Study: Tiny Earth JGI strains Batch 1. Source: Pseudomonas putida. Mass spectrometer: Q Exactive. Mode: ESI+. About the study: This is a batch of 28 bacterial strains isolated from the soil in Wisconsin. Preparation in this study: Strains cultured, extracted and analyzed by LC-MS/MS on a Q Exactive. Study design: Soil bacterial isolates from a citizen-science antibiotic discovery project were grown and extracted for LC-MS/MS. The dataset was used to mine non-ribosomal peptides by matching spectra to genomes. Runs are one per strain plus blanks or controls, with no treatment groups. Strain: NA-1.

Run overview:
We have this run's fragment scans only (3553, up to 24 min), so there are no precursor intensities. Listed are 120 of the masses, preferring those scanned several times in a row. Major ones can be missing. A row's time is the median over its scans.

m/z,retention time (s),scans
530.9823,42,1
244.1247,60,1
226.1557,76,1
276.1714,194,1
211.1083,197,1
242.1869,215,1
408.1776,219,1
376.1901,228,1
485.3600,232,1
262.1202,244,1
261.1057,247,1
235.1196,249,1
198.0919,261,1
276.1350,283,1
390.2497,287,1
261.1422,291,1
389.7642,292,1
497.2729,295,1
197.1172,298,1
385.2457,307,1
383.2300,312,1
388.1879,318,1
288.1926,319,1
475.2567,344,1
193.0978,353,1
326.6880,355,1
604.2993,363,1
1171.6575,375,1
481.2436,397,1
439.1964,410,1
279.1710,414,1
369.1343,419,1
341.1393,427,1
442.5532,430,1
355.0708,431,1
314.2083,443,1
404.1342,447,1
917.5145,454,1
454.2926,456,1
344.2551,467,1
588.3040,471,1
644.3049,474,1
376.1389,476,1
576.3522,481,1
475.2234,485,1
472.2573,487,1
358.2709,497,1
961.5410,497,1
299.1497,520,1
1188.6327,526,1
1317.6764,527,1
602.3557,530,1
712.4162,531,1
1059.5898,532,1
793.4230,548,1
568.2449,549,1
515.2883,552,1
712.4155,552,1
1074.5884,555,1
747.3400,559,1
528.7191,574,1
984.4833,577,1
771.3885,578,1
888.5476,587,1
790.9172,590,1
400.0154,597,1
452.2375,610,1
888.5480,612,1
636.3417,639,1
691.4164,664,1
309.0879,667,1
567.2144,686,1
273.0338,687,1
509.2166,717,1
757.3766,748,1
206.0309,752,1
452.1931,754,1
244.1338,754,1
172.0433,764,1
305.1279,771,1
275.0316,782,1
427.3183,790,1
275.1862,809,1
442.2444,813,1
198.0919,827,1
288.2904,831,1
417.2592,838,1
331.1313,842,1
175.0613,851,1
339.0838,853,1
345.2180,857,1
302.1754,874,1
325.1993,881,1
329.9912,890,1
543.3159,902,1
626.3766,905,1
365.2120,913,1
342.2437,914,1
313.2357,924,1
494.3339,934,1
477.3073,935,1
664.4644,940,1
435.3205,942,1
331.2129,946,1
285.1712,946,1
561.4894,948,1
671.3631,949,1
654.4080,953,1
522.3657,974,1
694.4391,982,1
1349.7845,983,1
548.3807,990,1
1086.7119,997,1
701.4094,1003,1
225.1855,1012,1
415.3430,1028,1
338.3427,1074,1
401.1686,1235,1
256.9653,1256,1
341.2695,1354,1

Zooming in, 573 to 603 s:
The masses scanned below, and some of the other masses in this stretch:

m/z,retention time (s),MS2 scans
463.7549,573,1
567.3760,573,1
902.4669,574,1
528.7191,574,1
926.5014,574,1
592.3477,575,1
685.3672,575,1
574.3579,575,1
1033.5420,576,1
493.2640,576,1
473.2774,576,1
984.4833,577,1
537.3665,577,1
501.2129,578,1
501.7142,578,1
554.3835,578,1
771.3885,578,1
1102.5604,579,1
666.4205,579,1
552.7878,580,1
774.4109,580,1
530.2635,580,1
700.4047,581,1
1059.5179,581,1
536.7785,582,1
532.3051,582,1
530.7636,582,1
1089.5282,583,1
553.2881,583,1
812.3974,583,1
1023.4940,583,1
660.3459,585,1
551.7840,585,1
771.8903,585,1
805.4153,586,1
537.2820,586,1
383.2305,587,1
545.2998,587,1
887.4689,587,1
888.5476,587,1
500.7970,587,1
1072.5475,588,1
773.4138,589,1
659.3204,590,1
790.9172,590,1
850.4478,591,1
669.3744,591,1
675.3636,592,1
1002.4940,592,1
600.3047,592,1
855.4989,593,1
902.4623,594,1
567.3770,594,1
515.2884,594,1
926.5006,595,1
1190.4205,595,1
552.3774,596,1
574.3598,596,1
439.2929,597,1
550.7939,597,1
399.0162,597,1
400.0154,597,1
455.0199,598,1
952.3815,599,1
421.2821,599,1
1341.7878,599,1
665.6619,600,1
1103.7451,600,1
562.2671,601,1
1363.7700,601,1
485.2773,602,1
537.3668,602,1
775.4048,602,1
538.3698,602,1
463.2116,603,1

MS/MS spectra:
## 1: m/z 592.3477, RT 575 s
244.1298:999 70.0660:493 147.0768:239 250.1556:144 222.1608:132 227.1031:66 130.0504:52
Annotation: Low-mass fragments fit 147.0768 C5H11N2O3+, 130.0504 C5H8NO3+. Formula: undetermined. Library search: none.

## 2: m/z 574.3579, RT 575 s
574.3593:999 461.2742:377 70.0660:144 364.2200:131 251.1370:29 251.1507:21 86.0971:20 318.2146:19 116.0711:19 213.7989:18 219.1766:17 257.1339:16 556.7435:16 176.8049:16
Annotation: Assigned product ions: 461.2742 C22H38N4NaO5+, 364.2200 C14H30N5O6+, 70.0660 C4H8N+. C28H49N5NaO6+; most likely C28H49N5O6 as [M+Na]+. No structure assigned. Estimated probability 0.89.
Chance of each structure for C28H49N5O6 [M+Na]+: CCC(C)C(N)C(=O)N1CCCC1C(=O)NC(C(=O)N1CCCC1C(=O)NC(C(=O)O)C(C)CC)C(C)CC (in silico): 0.14; CC(C)CC(N)C(=O)N1CCCC1C(=O)NC(CC(C)C)C(=O)N1CCCC1C(=O)NC(CC(C)C)C(=O)O: 0.07; something else: 0.79

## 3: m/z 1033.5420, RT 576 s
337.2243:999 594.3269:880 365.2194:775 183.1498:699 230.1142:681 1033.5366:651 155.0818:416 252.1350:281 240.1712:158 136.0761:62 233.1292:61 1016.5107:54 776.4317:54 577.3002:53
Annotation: Low-mass fragments fit 155.0818 C7H11N2O2+, 136.0761 C8H10NO+. Formula: undetermined. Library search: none.

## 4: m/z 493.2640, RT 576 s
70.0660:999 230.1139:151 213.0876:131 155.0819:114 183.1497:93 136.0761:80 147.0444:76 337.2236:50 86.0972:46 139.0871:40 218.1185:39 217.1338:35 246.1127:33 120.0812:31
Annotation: Low-mass fragments fit 155.0819 C7H11N2O2+, 136.0761 C8H10NO+. Formula: undetermined. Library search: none.

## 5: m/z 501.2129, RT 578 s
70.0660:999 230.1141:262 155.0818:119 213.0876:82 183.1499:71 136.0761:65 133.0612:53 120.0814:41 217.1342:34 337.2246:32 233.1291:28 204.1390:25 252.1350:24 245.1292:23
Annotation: Low-mass fragments fit 155.0818 C7H11N2O2+, 136.0761 C8H10NO+. Formula: undetermined. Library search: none.

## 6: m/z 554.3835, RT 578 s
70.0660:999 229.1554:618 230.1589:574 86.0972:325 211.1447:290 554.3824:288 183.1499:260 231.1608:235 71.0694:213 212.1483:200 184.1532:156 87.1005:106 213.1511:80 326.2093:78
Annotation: C28H50N5O6+; most likely C28H49N5O6 as [M+H]+. No structure assigned. The selected precursor is its M+2 isotope peak. Estimated probability 0.89.

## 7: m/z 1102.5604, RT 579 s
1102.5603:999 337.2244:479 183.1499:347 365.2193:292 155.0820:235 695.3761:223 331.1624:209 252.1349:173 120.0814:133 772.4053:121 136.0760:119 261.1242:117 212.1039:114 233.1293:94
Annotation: Low-mass fragments fit 155.0820 C7H11N2O2+, 136.0760 C8H10NO+, 120.0814 C8H10N+. Formula: undetermined. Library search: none.

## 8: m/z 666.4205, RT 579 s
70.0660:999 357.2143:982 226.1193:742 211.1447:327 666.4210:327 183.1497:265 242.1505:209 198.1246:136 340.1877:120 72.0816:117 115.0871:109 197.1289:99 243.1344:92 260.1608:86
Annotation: Assigned product ions: 357.2143 C16H29N4O5+, 70.0660 C4H8N+. C32H56N7O8+; most likely C32H55N7O8 as [M+H]+. No structure assigned. Estimated probability 0.99.

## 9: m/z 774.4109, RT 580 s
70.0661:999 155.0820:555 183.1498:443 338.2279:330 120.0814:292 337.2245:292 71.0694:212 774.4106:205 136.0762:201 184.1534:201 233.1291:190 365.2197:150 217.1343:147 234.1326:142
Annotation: Low-mass fragments fit 155.0820 C7H11N2O2+, 136.0762 C8H10NO+, 120.0814 C8H10N+. Formula: undetermined. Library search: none.

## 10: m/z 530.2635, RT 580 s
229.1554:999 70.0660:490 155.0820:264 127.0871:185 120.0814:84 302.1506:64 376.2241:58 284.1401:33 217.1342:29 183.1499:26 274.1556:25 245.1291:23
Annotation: Low-mass fragments fit 155.0820 C7H11N2O2+, 127.0871 C6H11N2O+, 120.0814 C8H10N+. Formula: undetermined. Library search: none.

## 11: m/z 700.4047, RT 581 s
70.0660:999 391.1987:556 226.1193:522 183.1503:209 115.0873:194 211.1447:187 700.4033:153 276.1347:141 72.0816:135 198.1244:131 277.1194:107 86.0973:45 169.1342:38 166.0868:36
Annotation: Fragments: 391.1987 C19H27N4O5+, 226.1193 C10H16N3O3+, 70.0660 C4H8N+. C35H54N7O8+; most likely C35H53N7O8 as [M+H]+. No structure assigned. Estimated probability 0.82.

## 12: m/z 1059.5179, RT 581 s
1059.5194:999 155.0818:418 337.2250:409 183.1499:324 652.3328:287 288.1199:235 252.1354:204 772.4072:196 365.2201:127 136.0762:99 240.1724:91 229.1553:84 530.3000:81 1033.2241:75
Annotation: Low-mass fragments fit 155.0818 C7H11N2O2+, 136.0762 C8H10NO+. Formula: undetermined. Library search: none.

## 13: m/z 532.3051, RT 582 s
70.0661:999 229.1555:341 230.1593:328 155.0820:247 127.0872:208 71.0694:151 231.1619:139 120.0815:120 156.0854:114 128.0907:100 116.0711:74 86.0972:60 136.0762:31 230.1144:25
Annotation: Low-mass fragments fit 155.0820 C7H11N2O2+, 127.0872 C6H11N2O+, 120.0815 C8H10N+, 116.0711 C5H10NO2+, 86.0972 C5H12N+. Formula: undetermined. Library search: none.

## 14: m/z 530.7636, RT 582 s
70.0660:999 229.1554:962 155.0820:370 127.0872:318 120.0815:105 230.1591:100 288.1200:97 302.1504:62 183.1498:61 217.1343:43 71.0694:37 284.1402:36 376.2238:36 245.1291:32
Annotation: Low-mass fragments fit 155.0820 C7H11N2O2+, 127.0872 C6H11N2O+, 120.0815 C8H10N+. Formula: undetermined. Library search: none.

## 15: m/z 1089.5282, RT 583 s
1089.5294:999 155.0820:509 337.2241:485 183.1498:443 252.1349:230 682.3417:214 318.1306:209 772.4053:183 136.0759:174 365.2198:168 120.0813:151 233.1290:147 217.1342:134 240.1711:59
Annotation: Low-mass fragments fit 155.0820 C7H11N2O2+, 136.0759 C8H10NO+, 120.0813 C8H10N+. Formula: undetermined. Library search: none.

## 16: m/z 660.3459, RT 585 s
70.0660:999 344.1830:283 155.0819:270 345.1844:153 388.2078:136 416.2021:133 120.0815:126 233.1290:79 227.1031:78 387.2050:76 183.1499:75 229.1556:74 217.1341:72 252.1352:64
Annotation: C32H47N6O9+; most likely C32H46N6O9 as [M+H]+. No structure assigned. The selected precursor is its M+1 isotope peak. Estimated probability 0.84.

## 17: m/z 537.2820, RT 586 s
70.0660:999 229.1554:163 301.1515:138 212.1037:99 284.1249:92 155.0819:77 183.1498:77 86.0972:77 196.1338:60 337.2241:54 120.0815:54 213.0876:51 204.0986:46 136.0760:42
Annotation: Low-mass fragments fit 155.0819 C7H11N2O2+, 120.0815 C8H10N+, 86.0972 C5H12N+. Formula: undetermined. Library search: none.

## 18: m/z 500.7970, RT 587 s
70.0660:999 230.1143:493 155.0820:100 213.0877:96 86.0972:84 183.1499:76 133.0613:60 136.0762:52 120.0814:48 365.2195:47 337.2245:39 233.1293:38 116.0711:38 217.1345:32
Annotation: Low-mass fragments fit 155.0820 C7H11N2O2+, 136.0762 C8H10NO+, 86.0972 C5H12N+. Formula: undetermined. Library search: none.

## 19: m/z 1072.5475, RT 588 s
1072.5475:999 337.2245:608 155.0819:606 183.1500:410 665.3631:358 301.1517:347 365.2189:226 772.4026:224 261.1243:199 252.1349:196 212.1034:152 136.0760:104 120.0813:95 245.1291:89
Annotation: Low-mass fragments fit 155.0819 C7H11N2O2+, 136.0760 C8H10NO+, 120.0813 C8H10N+. Formula: undetermined. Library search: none.

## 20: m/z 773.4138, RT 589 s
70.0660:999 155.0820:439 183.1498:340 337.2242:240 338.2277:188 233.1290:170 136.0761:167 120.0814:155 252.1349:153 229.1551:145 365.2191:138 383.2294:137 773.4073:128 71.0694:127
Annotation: Low-mass fragments fit 155.0820 C7H11N2O2+, 136.0761 C8H10NO+, 120.0814 C8H10N+. Formula: undetermined. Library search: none.

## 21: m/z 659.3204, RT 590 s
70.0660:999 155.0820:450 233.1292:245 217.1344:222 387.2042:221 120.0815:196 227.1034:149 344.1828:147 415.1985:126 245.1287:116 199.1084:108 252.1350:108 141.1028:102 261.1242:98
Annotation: Fragment formulas: 233.1292 C13H17N2O2+, 217.1344 C13H17N2O+, 155.0820 C7H11N2O2+, 70.0660 C4H8N+. C35H43N6O7+; most likely C35H42N6O7 as [M+H]+. No structure assigned. Estimated probability 0.99.
Chance of each structure for C35H42N6O7 [M+H]+: O=C1NC(Cc2ccc(O)cc2)C(=O)N2CCCC2C(=O)NC(Cc2ccccc2)C(=O)N2CCCC2C(=O)NCC(=O)N2CCCC12 (in silico): 0.08; O=C1NC(Cc2ccccc2)C(=O)N2CCCC2C(=O)NC(Cc2ccc(O)cc2)C(=O)N2CCCC2C(=O)NCC(=O)N2CCCC12 (in silico): 0.03; something else: 0.89

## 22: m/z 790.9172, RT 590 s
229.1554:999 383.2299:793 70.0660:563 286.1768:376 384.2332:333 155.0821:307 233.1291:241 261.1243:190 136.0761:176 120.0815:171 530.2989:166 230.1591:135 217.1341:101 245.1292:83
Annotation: Low-mass fragments fit 155.0821 C7H11N2O2+, 136.0761 C8H10NO+, 120.0815 C8H10N+. Formula: undetermined. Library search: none.

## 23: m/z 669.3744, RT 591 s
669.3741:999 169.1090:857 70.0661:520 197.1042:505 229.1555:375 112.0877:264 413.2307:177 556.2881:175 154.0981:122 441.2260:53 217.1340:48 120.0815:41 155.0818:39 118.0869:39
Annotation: Low-mass fragments fit 169.1090 C7H13N4O+, 154.0981 C7H12N3O+, 112.0877 C5H10N3+. Formula: undetermined. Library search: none.

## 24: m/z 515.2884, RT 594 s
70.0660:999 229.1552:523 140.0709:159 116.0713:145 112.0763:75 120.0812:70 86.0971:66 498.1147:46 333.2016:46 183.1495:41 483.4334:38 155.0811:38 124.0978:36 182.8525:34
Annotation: C27H39N4O6+; most likely C27H38N4O6 as [M+H]+. No structure assigned. Estimated probability 0.90.

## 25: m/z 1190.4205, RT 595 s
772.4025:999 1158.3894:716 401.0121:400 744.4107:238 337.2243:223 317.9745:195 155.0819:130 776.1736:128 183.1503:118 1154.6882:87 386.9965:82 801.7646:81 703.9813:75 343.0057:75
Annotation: Low-mass fragments fit 155.0819 C7H11N2O2+. Formula: undetermined. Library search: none.

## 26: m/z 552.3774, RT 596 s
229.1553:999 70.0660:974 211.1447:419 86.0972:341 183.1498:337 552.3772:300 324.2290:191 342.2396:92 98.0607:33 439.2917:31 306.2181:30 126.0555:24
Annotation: Assigned ions: 229.1553 C11H21N2O3+, 211.1447 C11H19N2O2+, 86.0972 C5H12N+, 70.0660 C4H8N+. C28H50N5O6+; most likely C28H49N5O6 as [M+H]+. No structure assigned. Estimated probability 0.99. Likely class: Carboxylic acids and derivatives.
Chance of each structure for C28H49N5O6 [M+H]+: CC(C)CC(N)C(=O)N1CCCC1C(=O)NC(CC(C)C)C(=O)N1CCCC1C(=O)NC(CC(C)C)C(=O)O: 0.22; CCC(C)C(N)C(=O)N1CCCC1C(=O)NC(C(=O)N1CCCC1C(=O)NC(C(=O)O)C(C)CC)C(C)CC (in silico): 0.14; something else: 0.64

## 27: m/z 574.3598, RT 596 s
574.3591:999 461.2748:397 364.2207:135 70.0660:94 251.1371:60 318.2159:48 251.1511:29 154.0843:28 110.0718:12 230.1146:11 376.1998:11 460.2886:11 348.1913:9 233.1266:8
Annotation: Assigned ions: 461.2748 C22H38N4NaO5+, 364.2207 C14H30N5O6+. C28H49N5NaO6+; most likely C28H49N5O6 as [M+Na]+. No structure assigned. Estimated probability 0.92.
Chance of each structure for C28H49N5O6 [M+Na]+: CCC(C)C(N)C(=O)N1CCCC1C(=O)NC(C(=O)N1CCCC1C(=O)NC(C(=O)O)C(C)CC)C(C)CC (in silico): 0.14; CC(C)CC(N)C(=O)N1CCCC1C(=O)NC(CC(C)C)C(=O)N1CCCC1C(=O)NC(CC(C)C)C(=O)O: 0.07; something else: 0.79

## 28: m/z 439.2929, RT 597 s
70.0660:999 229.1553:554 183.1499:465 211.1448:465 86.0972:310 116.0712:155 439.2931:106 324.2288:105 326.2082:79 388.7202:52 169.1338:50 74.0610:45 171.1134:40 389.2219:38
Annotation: Assigned product ions: 229.1553 C11H21N2O3+, 70.0660 C4H8N+. C22H39N4O5+; most likely C22H38N4O5 as [M+H]+. No structure assigned. Estimated probability 0.98.
Chance of each structure for C22H38N4O5 [M+H]+: CC(C)CC(N)C(=O)N1CCCC1C(=O)N1CCCC1C(=O)NC(CC(C)C)C(=O)O: 0.04; CCC(C)C(NC(=O)C1CCCN1C(=O)C1CCCN1C(=O)C(N)CC(C)C)C(=O)O (in silico): 0.04; CCC(C)C(N)C(=O)N1CCCC1C(=O)N1CCCC1C(=O)NC(C(=O)O)C(C)CC (in silico): 0.03; CCC(C)C(N)C(=O)N1CCCC1C(=O)N1CCCC1C(=O)NC(CC(C)C)C(=O)O (in silico): 0.03; something else: 0.86

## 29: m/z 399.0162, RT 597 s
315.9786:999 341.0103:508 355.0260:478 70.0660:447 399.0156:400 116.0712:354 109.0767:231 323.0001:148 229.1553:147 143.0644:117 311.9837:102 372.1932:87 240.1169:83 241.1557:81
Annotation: Mass differences fit CO2 to 355.0260. Low-mass fragments fit 116.0712 C5H10NO2+, 109.0767 C6H9N2+. Ranked ion formulas (unconfirmed): C16H14BrF2N2O3+ 0.39. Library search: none.

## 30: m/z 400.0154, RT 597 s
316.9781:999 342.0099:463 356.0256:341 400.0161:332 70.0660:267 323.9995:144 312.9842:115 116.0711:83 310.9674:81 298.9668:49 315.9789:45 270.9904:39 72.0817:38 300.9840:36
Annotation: Mass differences fit CO2 to 356.0256. Low-mass fragments fit 116.0711 C5H10NO2+. Ranked ion formulas (unconfirmed): C14H15BrN3O6+ 0.18. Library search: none.

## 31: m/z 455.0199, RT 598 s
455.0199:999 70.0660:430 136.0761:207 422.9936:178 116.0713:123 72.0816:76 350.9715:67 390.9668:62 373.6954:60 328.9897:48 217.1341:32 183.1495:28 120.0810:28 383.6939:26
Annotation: Mass differences fit CH4O to 422.9936. Low-mass fragments fit 136.0761 C8H10NO+, 120.0810 C8H10N+, 116.0713 C5H10NO2+, 72.0816 C4H10N+. Formula: undetermined. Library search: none.

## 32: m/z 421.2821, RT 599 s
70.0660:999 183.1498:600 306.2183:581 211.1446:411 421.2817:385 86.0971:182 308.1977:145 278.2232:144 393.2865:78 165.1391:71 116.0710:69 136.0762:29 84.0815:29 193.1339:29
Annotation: Assigned product ions: 306.2183 C17H28N3O2+, 211.1446 C11H19N2O2+, 183.1498 C10H19N2O+, 70.0660 C4H8N+. Tentative composition C22H37N4O4+. Estimated probability 0.76.

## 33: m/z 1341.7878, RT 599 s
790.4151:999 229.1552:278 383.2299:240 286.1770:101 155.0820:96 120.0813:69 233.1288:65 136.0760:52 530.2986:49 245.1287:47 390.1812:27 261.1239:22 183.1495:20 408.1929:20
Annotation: Low-mass fragments fit 155.0820 C7H11N2O2+, 136.0760 C8H10NO+, 120.0813 C8H10N+. Formula: undetermined. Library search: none.

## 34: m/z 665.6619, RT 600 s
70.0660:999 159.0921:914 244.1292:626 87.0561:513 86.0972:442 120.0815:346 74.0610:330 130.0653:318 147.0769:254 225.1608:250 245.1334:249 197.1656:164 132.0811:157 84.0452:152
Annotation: Low-mass fragments fit 159.0921 C10H11N2+, 130.0653 C9H8N+, 120.0815 C8H10N+, 87.0561 C3H7N2O+, 86.0972 C5H12N+. Formula: undetermined. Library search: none.

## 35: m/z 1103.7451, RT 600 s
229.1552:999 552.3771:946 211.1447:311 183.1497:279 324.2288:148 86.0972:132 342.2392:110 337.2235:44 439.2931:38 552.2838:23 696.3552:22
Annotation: Elutes with scan 27, and together they fit one molecule, C28H49N5O6, as [M+Na]+ there and [2M+H]+ here. The ion is then C56H99N10O12+.

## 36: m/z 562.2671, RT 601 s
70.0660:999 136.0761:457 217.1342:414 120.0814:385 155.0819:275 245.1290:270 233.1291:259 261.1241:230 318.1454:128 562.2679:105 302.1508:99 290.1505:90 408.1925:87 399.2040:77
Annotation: C30H36N5O6+; most likely C30H35N5O6 as [M+H]+. No structure assigned. Estimated probability 0.98. Likely class: Carboxylic acids and derivatives.

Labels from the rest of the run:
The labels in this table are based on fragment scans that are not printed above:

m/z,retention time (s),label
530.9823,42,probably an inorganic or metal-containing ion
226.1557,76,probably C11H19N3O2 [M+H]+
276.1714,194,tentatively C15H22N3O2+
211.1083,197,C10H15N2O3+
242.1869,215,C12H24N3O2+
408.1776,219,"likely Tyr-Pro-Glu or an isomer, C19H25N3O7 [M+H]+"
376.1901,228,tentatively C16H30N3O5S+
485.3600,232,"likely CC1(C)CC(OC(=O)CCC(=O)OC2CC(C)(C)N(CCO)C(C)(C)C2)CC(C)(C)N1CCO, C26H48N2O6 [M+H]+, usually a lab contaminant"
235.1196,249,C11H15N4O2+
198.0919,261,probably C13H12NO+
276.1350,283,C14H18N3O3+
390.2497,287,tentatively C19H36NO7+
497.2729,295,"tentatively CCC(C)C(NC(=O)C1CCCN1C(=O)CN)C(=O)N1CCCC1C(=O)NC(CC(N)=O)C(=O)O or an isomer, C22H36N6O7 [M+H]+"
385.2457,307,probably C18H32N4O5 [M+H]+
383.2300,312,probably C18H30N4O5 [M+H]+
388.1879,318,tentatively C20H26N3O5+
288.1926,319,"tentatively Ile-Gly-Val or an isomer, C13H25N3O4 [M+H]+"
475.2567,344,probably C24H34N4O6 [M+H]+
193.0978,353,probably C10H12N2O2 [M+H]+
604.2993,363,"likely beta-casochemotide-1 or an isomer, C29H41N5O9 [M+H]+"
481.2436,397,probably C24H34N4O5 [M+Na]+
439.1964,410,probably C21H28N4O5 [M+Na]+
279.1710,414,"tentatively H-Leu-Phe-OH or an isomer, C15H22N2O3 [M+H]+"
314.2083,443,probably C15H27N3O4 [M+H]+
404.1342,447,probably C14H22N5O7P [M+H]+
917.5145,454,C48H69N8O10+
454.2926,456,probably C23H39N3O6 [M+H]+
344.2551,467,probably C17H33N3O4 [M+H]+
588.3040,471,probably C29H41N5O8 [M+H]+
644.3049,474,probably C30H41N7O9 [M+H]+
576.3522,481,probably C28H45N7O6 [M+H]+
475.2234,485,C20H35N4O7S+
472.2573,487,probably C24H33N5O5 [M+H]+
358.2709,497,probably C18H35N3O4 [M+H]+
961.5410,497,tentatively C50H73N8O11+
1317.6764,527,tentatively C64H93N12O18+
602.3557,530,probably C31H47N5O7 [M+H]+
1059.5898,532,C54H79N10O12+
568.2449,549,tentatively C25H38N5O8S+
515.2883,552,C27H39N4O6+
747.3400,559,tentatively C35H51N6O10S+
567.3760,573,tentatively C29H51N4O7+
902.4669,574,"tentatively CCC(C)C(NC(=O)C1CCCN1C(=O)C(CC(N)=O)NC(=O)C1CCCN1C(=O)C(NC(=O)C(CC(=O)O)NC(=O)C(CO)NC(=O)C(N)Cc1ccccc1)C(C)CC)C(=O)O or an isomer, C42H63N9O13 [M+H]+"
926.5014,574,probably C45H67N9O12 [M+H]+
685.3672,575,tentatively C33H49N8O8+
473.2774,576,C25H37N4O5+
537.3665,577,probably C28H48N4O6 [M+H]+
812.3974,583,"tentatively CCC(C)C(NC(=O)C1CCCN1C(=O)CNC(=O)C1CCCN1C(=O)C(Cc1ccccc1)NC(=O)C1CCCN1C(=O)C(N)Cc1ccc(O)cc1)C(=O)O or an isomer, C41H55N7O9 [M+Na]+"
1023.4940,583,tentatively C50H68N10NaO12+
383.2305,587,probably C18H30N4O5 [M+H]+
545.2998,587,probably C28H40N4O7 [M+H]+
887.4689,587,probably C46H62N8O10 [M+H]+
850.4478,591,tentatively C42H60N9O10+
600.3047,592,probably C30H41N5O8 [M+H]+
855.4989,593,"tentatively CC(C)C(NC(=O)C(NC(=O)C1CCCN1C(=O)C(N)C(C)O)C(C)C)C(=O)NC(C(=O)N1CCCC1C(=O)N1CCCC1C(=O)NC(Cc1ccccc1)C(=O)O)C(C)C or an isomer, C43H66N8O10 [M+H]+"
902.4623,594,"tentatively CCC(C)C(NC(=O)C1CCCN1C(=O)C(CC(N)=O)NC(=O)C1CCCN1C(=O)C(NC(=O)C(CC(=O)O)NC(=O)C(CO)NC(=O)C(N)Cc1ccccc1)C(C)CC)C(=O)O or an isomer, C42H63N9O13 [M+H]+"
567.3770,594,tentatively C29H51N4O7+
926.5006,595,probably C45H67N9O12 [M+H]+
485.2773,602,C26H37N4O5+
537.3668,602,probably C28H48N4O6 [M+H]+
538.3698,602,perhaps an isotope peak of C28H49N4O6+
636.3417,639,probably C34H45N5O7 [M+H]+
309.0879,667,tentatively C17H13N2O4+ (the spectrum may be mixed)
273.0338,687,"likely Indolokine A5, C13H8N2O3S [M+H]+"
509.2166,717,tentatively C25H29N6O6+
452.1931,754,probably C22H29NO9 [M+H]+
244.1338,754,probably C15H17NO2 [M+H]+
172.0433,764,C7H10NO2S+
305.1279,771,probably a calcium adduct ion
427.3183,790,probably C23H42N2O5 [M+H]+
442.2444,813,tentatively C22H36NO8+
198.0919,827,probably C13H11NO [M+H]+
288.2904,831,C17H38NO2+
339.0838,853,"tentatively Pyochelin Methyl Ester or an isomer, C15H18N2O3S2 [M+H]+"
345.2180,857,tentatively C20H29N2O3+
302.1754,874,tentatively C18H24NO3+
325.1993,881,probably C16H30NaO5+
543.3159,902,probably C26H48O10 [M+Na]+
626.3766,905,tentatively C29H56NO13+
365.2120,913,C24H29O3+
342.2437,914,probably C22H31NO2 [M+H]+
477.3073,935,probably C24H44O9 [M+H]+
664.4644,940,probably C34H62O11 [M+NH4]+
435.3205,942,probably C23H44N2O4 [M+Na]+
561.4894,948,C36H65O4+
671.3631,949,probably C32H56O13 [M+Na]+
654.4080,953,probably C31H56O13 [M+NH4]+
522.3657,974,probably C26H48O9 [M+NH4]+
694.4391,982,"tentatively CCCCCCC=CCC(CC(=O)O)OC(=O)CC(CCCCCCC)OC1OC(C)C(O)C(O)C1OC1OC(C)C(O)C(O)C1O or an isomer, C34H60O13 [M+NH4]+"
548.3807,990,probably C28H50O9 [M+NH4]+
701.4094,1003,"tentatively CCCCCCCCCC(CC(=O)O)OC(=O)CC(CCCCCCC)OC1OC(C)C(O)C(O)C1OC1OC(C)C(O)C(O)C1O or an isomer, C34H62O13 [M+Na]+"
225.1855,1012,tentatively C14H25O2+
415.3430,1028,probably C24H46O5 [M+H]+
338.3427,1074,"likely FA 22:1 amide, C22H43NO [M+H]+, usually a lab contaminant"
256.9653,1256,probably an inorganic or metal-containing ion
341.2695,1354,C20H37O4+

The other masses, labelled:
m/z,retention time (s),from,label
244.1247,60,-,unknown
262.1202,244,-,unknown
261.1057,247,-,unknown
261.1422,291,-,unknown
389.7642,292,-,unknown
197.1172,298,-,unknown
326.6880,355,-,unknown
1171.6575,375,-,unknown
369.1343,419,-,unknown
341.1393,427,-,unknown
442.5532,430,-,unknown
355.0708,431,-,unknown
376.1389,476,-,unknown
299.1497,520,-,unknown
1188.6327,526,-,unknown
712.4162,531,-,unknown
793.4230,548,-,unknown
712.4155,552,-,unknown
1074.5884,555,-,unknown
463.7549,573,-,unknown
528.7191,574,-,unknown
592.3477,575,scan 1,unknown
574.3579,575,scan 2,probably C28H49N5O6 [M+Na]+
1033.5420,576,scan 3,unknown
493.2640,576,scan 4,unknown
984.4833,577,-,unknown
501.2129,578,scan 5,unknown
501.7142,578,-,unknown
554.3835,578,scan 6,perhaps an isotope peak of C28H50N5O6+
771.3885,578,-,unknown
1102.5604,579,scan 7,unknown
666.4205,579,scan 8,probably C32H55N7O8 [M+H]+
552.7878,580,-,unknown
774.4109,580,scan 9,unknown
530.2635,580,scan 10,unknown
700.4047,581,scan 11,probably C35H53N7O8 [M+H]+
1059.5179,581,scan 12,unknown
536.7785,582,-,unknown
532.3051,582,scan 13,unknown
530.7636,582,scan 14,unknown
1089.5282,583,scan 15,unknown
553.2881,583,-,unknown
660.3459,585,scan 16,perhaps an isotope peak of C32H47N6O9+
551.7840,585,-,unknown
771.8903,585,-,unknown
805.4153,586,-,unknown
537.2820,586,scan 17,unknown
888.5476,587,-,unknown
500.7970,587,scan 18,unknown
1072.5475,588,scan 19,unknown
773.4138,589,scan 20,unknown
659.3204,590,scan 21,probably C35H42N6O7 [M+H]+
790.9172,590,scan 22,unknown
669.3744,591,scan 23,unknown
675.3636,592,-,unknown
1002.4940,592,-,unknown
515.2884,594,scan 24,probably C27H38N4O6 [M+H]+
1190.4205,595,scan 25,unknown
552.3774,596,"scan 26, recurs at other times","probably C28H49N5O6 [M+H]+ (perhaps background, or a peak's tail)"
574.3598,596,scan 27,probably C28H49N5O6 [M+Na]+
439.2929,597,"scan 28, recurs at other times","probably C22H38N4O5 [M+H]+ (perhaps background, or a peak's tail)"
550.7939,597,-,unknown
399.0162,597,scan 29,unknown
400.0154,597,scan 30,unknown
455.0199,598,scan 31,unknown
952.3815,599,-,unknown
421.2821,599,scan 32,tentatively C22H37N4O4+
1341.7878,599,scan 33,unknown
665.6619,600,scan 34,unknown
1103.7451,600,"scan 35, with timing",probably [2M+H]+ of the molecule that gives 574.3598 (C28H49N5O6)
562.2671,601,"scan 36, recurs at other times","probably C30H35N5O6 [M+H]+ (perhaps background, or a peak's tail)"
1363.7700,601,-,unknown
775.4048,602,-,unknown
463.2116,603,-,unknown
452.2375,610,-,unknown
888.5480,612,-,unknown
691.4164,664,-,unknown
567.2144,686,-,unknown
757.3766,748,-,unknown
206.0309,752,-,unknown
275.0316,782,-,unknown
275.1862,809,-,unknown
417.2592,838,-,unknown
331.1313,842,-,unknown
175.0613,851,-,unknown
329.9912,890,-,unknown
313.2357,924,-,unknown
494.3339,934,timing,probably [M+NH4]+ of the molecule that gives 477.3073 (C24H44O9)
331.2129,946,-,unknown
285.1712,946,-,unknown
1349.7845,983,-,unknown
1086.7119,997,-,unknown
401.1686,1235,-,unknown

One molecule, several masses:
- At 596 s, 2 masses probably come from one molecule, C28H49N5O6: 574.3598 [M+Na]+ and 1103.7451 [2M+H]+.
- At 935 s, 2 masses probably come from one molecule, C24H44O9: 477.3073 [M+H]+ and 494.3339 [M+NH4]+.